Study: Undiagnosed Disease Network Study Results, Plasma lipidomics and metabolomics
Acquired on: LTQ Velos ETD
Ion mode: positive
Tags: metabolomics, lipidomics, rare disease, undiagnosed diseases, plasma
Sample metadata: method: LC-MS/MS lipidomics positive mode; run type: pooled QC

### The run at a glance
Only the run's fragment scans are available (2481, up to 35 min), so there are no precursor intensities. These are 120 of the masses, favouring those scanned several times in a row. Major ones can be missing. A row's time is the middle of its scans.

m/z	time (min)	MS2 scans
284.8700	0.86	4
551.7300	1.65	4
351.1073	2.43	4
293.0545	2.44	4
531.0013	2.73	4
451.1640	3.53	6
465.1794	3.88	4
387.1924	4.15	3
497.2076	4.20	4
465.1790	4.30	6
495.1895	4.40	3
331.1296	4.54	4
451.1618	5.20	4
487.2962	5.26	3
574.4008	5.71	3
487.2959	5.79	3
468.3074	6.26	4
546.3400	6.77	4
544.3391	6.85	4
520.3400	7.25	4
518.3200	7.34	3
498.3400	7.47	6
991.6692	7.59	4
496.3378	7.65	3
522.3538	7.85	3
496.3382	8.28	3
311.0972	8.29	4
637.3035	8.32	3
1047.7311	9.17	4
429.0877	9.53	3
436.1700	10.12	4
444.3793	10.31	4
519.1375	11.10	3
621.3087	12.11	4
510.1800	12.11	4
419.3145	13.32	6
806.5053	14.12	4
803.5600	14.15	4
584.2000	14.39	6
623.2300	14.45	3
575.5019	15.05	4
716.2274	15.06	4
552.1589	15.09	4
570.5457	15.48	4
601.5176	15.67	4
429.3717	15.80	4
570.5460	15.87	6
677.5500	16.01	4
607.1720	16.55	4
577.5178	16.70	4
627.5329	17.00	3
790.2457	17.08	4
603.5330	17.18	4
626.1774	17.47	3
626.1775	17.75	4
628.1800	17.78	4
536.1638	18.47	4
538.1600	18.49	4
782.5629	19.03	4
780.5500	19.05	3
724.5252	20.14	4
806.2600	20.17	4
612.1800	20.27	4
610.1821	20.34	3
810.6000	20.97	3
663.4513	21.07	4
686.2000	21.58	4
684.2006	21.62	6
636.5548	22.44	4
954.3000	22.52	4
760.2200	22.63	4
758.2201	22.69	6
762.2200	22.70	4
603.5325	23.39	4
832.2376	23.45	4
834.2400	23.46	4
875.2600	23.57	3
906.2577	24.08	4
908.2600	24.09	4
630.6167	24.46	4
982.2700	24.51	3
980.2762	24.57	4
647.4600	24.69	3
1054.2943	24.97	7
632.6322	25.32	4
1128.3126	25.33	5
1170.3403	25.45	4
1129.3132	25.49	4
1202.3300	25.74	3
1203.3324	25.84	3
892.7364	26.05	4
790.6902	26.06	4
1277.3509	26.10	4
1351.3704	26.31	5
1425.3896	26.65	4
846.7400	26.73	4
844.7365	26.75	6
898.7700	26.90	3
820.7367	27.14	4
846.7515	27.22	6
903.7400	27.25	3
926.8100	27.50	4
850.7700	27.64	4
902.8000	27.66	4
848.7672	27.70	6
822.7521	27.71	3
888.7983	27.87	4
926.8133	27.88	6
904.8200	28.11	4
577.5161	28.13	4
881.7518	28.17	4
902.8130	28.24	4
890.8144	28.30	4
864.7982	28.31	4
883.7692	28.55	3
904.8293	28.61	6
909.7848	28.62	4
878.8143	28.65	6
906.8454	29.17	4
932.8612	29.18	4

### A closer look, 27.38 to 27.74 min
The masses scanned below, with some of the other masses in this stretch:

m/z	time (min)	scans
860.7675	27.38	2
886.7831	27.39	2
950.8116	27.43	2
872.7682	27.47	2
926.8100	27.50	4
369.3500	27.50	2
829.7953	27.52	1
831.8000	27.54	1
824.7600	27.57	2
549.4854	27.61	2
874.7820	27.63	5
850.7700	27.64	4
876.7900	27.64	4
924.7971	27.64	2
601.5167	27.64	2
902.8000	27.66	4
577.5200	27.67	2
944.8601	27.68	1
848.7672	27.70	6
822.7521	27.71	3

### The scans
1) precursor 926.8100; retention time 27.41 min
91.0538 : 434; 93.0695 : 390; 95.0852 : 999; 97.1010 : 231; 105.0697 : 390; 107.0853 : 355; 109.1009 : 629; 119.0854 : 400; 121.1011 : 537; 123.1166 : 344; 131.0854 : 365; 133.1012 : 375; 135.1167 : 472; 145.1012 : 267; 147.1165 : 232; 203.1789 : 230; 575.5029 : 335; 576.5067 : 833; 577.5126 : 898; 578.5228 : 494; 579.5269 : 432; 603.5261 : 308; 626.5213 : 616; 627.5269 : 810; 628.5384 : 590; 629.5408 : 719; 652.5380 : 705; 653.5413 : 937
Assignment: Best ion formula, uncertain: C59H106NO6+.

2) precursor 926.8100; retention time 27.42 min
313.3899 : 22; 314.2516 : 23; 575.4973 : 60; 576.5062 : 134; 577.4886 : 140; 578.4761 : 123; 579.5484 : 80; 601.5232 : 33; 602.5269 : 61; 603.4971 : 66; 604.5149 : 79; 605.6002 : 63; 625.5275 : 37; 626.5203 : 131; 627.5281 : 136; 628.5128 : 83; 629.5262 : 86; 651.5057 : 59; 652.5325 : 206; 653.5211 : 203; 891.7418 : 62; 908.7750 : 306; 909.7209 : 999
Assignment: Best ion formula, uncertain: C59H108NO6+. This scan alone may not settle the call. Much of the strong signal is not assigned to this ion.

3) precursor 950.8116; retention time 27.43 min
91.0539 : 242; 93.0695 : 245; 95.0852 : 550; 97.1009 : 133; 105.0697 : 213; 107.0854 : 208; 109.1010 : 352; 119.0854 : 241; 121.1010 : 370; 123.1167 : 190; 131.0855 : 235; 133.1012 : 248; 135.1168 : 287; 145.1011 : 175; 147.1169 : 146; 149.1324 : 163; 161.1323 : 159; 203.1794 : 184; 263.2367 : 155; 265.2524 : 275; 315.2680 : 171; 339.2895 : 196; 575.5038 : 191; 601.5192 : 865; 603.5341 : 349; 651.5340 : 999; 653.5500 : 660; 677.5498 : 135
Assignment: Lipid: TG 58:7 (C61H104O6, [M+NH4]+).
Peaks:
91.0539 = C7H7+
93.0695 = C7H9+
95.0852 = C7H11+
97.1009 = C7H13+
105.0697 = C8H9+
107.0854 = C8H11+
109.1010 = C8H13+
119.0854 = C9H11+
121.1010 = C9H13+
123.1167 = C9H15+
131.0855 = C10H11+
133.1012 = C10H13+
135.1168 = C10H15+
145.1011 = C11H13+
147.1169 = C11H15+
149.1324 = C11H17+
161.1323 = C12H17+
203.1794 = C15H23+
263.2367 = C18H31O+
265.2524 = C18H33O+
315.2680 = C22H35O+
339.2895 = C21H39O3+
575.5038 = C37H67O4+
601.5192 = C39H69O4+
603.5341 = C39H71O4+
651.5340 = C43H71O4+
653.5500 = C43H73O4+
677.5498 = C45H73O4+

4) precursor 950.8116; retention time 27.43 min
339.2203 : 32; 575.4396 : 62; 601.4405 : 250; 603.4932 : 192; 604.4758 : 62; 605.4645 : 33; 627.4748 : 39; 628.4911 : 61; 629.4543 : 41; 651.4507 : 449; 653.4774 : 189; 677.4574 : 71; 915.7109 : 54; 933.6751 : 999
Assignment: Best ion formula, uncertain: C61H108NO6+. This scan alone may not settle the call. Much of the strong signal is not assigned to this ion.

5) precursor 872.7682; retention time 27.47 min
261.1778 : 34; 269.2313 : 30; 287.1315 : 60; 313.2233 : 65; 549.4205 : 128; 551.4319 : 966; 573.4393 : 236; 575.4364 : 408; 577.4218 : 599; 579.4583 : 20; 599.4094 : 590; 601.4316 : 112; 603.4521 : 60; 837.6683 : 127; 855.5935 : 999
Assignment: Best ion formula, uncertain: C55H102NO6+. Much of the strong signal is not assigned to this ion.

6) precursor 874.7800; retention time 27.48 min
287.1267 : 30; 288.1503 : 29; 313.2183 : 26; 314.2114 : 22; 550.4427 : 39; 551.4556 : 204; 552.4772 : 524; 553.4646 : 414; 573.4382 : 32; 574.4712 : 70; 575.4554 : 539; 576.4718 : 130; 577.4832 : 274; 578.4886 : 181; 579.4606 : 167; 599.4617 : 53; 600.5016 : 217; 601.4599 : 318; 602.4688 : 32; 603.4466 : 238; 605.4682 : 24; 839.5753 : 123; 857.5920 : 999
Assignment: Best ion formula, uncertain: C55H104NO6+. This scan alone may not settle the call.

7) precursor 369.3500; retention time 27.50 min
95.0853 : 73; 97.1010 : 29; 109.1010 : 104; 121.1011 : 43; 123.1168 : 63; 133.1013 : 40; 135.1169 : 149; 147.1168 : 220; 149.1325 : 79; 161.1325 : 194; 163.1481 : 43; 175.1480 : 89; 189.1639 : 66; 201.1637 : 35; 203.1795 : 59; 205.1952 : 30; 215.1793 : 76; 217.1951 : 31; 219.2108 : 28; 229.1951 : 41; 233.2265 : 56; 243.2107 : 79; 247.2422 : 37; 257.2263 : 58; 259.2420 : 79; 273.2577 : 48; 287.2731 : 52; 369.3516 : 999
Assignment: Composition C27H45+; not identified further. Estimated probability 1.00. Class: Steroids and steroid derivatives.
Peaks:
95.0853 = C7H11+
97.1010 = C7H13+
109.1010 = C8H13+
121.1011 = C9H13+
123.1168 = C9H15+
133.1013 = C10H13+
135.1169 = C10H15+
147.1168 = C11H15+
149.1325 = C11H17+
161.1325 = C12H17+
163.1481 = C12H19+
175.1480 = C13H19+
189.1639 = C14H21+
201.1637 = C15H21+
203.1795 = C15H23+
205.1952 = C15H25+
215.1793 = C16H23+
217.1951 = C16H25+
219.2108 = C16H27+
229.1951 = C17H25+
233.2265 = C17H29+
243.2107 = C18H27+
247.2422 = C18H31+
257.2263 = C19H29+
259.2420 = C19H31+
273.2577 = C20H33+ loss of C7H12
287.2731 = C21H35+ loss of C6H10
369.3516 = C27H45+ (precursor)

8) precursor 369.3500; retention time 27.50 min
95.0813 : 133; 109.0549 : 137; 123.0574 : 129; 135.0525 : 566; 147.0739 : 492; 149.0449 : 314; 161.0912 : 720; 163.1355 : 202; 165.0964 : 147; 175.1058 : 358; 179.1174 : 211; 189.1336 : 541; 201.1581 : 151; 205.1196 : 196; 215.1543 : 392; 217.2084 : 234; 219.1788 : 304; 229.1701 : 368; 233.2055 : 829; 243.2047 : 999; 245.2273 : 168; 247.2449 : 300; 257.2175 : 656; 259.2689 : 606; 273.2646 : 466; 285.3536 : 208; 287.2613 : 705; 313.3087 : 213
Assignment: Composition C27H45+; not identified further. This scan alone may not settle the call. Much of the strong signal is not assigned to this ion.

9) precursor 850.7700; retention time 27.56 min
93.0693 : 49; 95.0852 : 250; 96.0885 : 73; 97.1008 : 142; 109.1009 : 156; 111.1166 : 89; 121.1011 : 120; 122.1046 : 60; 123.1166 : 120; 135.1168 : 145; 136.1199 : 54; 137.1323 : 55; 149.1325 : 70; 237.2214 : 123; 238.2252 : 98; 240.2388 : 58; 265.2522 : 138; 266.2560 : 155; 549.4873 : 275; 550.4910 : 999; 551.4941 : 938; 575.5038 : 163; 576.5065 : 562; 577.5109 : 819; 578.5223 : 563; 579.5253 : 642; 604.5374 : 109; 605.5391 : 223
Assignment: Best ion formula, uncertain: C53H102NO6+. What was isolated is the M+2 isotope of that ion.

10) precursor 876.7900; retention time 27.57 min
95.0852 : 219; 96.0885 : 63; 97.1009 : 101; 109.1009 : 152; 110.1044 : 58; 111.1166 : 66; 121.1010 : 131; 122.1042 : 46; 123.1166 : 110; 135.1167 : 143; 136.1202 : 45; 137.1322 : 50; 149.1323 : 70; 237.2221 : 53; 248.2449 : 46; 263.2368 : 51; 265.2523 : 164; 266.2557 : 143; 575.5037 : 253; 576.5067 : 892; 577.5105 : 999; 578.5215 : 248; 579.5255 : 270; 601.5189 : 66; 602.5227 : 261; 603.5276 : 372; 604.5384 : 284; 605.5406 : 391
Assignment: Best ion formula, uncertain: C55H104NO6+. What was isolated is the M+2 isotope of that ion.

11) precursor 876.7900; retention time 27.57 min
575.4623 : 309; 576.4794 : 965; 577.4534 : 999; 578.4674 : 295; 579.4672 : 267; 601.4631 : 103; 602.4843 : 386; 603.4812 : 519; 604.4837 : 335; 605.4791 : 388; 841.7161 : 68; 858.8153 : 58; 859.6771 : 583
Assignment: Best ion formula, uncertain: C55H104NO6+. What was isolated is the M+2 isotope of that ion.

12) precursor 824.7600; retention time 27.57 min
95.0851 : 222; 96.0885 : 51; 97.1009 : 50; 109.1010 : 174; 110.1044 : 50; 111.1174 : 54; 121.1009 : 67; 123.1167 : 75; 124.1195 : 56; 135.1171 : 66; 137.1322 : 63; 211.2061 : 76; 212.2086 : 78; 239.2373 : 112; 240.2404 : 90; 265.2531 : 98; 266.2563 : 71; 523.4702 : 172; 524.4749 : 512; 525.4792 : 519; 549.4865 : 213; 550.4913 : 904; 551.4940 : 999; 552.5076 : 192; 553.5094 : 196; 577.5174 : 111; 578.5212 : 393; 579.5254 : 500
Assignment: Best ion formula, uncertain: C51H100NO6+. What was isolated is the M+2 isotope of that ion.

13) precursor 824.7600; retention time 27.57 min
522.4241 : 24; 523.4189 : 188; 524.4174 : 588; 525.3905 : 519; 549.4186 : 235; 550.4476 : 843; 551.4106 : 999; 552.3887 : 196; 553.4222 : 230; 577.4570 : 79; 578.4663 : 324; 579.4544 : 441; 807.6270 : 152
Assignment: Best ion formula, uncertain: C51H100NO6+. What was isolated is the M+2 isotope of that ion.

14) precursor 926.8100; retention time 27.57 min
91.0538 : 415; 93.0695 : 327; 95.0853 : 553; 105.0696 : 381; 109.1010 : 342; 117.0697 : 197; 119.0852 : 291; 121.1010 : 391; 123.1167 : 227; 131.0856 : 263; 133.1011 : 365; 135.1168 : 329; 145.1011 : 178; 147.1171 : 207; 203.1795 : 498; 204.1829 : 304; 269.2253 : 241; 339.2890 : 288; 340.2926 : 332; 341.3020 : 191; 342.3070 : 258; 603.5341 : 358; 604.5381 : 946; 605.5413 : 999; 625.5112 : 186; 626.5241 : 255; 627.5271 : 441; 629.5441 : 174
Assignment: Composition C59H108NO6+; not identified further. Estimated probability 0.92. Class: Glycerolipids. This scan alone may not settle the call.
Peaks:
91.0538 = C7H7+
93.0695 = C7H9+
95.0853 = C7H11+
105.0696 = C8H9+
109.1010 = C8H13+
117.0697 = C9H9+
119.0852 = C9H11+
121.1010 = C9H13+
123.1167 = C9H15+
131.0856 = C10H11+
133.1011 = C10H13+
135.1168 = C10H15+
145.1011 = C11H13+
147.1171 = C11H15+
203.1795 = C15H23+
269.2253 = C20H29+
339.2890 = C21H39O3+
603.5341 = C39H71O4+
626.5241 = C41H70O4+•

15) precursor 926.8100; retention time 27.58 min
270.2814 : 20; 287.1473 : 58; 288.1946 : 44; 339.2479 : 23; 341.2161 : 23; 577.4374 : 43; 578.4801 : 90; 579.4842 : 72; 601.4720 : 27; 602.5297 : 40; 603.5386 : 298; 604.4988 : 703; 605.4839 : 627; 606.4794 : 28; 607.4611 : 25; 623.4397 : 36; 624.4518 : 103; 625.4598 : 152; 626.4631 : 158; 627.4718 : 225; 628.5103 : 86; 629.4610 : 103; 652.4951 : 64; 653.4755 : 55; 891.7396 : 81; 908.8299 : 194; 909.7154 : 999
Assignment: Best ion formula, uncertain: C59H108NO6+. This scan alone may not settle the call. Much of the strong signal is not assigned to this ion.

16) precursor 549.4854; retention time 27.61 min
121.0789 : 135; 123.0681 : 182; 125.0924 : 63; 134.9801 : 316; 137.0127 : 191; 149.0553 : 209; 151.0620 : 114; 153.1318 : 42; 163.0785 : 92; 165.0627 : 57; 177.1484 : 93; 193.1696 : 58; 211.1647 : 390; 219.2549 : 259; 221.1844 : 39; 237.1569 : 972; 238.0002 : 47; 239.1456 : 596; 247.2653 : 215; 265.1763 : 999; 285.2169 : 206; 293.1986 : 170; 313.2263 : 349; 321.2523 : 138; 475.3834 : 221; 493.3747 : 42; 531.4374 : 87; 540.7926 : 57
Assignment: Composition C35H65O4+; not identified further. This scan alone may not settle the call. Much of the strong signal is not assigned to this ion.

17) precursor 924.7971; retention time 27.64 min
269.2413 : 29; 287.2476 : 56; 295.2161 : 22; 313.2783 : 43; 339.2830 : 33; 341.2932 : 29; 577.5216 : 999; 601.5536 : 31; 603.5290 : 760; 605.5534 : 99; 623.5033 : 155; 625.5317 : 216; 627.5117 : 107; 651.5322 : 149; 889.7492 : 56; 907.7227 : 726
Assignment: Composition C59H106NO6+; not identified further.

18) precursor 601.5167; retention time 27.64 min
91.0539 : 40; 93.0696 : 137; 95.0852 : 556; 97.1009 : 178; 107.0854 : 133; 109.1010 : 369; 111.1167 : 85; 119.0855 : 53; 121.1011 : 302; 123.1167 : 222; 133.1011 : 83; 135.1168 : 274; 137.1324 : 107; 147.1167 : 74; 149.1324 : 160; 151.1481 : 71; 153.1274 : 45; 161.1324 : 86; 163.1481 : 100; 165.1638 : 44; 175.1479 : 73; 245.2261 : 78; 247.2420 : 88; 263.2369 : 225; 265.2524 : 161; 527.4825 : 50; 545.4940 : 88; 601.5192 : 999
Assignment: Best ion formula, uncertain: C39H69O4+. Estimated probability 0.85.
Peaks:
91.0539 = C7H7+
93.0696 = C7H9+
95.0852 = C7H11+
97.1009 = C7H13+
107.0854 = C8H11+
109.1010 = C8H13+
111.1167 = C8H15+
119.0855 = C9H11+
121.1011 = C9H13+
123.1167 = C9H15+
133.1011 = C10H13+
135.1168 = C10H15+
137.1324 = C10H17+
147.1167 = C11H15+
149.1324 = C11H17+
151.1481 = C11H19+
153.1274 = C10H17O+
161.1324 = C12H17+
163.1481 = C12H19+
165.1638 = C12H21+
175.1479 = C13H19+
245.2261 = C18H29+
247.2420 = C18H31+
263.2369 = C18H31O+
265.2524 = C18H33O+
527.4825 = C36H63O2+ loss of C3H6O2
545.4940 = C36H65O3+ loss of C3H4O
601.5192 = C39H69O4+ (precursor)

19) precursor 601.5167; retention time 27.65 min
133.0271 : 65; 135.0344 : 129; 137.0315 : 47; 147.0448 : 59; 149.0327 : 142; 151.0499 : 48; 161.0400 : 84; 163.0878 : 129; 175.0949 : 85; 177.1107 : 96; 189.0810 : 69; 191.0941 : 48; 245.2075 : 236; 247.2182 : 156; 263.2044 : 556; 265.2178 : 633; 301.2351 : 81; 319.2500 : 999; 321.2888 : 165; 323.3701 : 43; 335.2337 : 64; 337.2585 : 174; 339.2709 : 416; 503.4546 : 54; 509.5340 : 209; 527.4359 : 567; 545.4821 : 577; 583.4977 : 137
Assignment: Best ion formula, uncertain: C39H69O4+. This scan alone may not settle the call. Much of the strong signal is not assigned to this ion.

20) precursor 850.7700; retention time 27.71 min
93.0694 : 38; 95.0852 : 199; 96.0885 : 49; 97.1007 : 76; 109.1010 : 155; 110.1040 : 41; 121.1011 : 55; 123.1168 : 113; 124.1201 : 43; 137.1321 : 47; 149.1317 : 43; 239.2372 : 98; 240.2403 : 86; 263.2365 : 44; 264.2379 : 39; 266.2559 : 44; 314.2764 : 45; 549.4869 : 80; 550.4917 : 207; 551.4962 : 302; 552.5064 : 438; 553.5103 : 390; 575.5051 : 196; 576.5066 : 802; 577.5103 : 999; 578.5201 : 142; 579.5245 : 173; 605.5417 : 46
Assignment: Best ion formula, uncertain: C53H102NO6+. What was isolated is the M+2 isotope of that ion.

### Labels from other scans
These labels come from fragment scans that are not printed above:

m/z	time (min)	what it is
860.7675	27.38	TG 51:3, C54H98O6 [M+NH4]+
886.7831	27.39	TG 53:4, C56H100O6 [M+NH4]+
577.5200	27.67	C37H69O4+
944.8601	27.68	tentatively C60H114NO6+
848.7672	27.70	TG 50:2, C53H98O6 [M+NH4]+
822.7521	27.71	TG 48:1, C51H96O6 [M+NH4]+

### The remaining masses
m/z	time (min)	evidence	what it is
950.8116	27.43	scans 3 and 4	TG 58:7, C61H104O6 [M+NH4]+
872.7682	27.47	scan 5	tentatively C55H102NO6+ (the spectrum may be mixed)
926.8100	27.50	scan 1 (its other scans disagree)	perhaps an isotope peak of C59H106NO6+
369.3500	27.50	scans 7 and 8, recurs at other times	C27H45+ (perhaps background, or a peak's tail)
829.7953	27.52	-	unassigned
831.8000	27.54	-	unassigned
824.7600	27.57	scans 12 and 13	perhaps an isotope peak of C51H100NO6+
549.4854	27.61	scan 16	probably C35H65O4+ (the spectrum may be mixed)
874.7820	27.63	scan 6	tentatively C55H104NO6+
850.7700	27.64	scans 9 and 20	perhaps an isotope peak of C53H102NO6+
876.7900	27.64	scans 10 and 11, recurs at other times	perhaps an isotope peak of C55H104NO6+ (perhaps background, or a peak's tail)
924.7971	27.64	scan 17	probably C59H106NO6+
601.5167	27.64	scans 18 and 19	tentatively C39H69O4+
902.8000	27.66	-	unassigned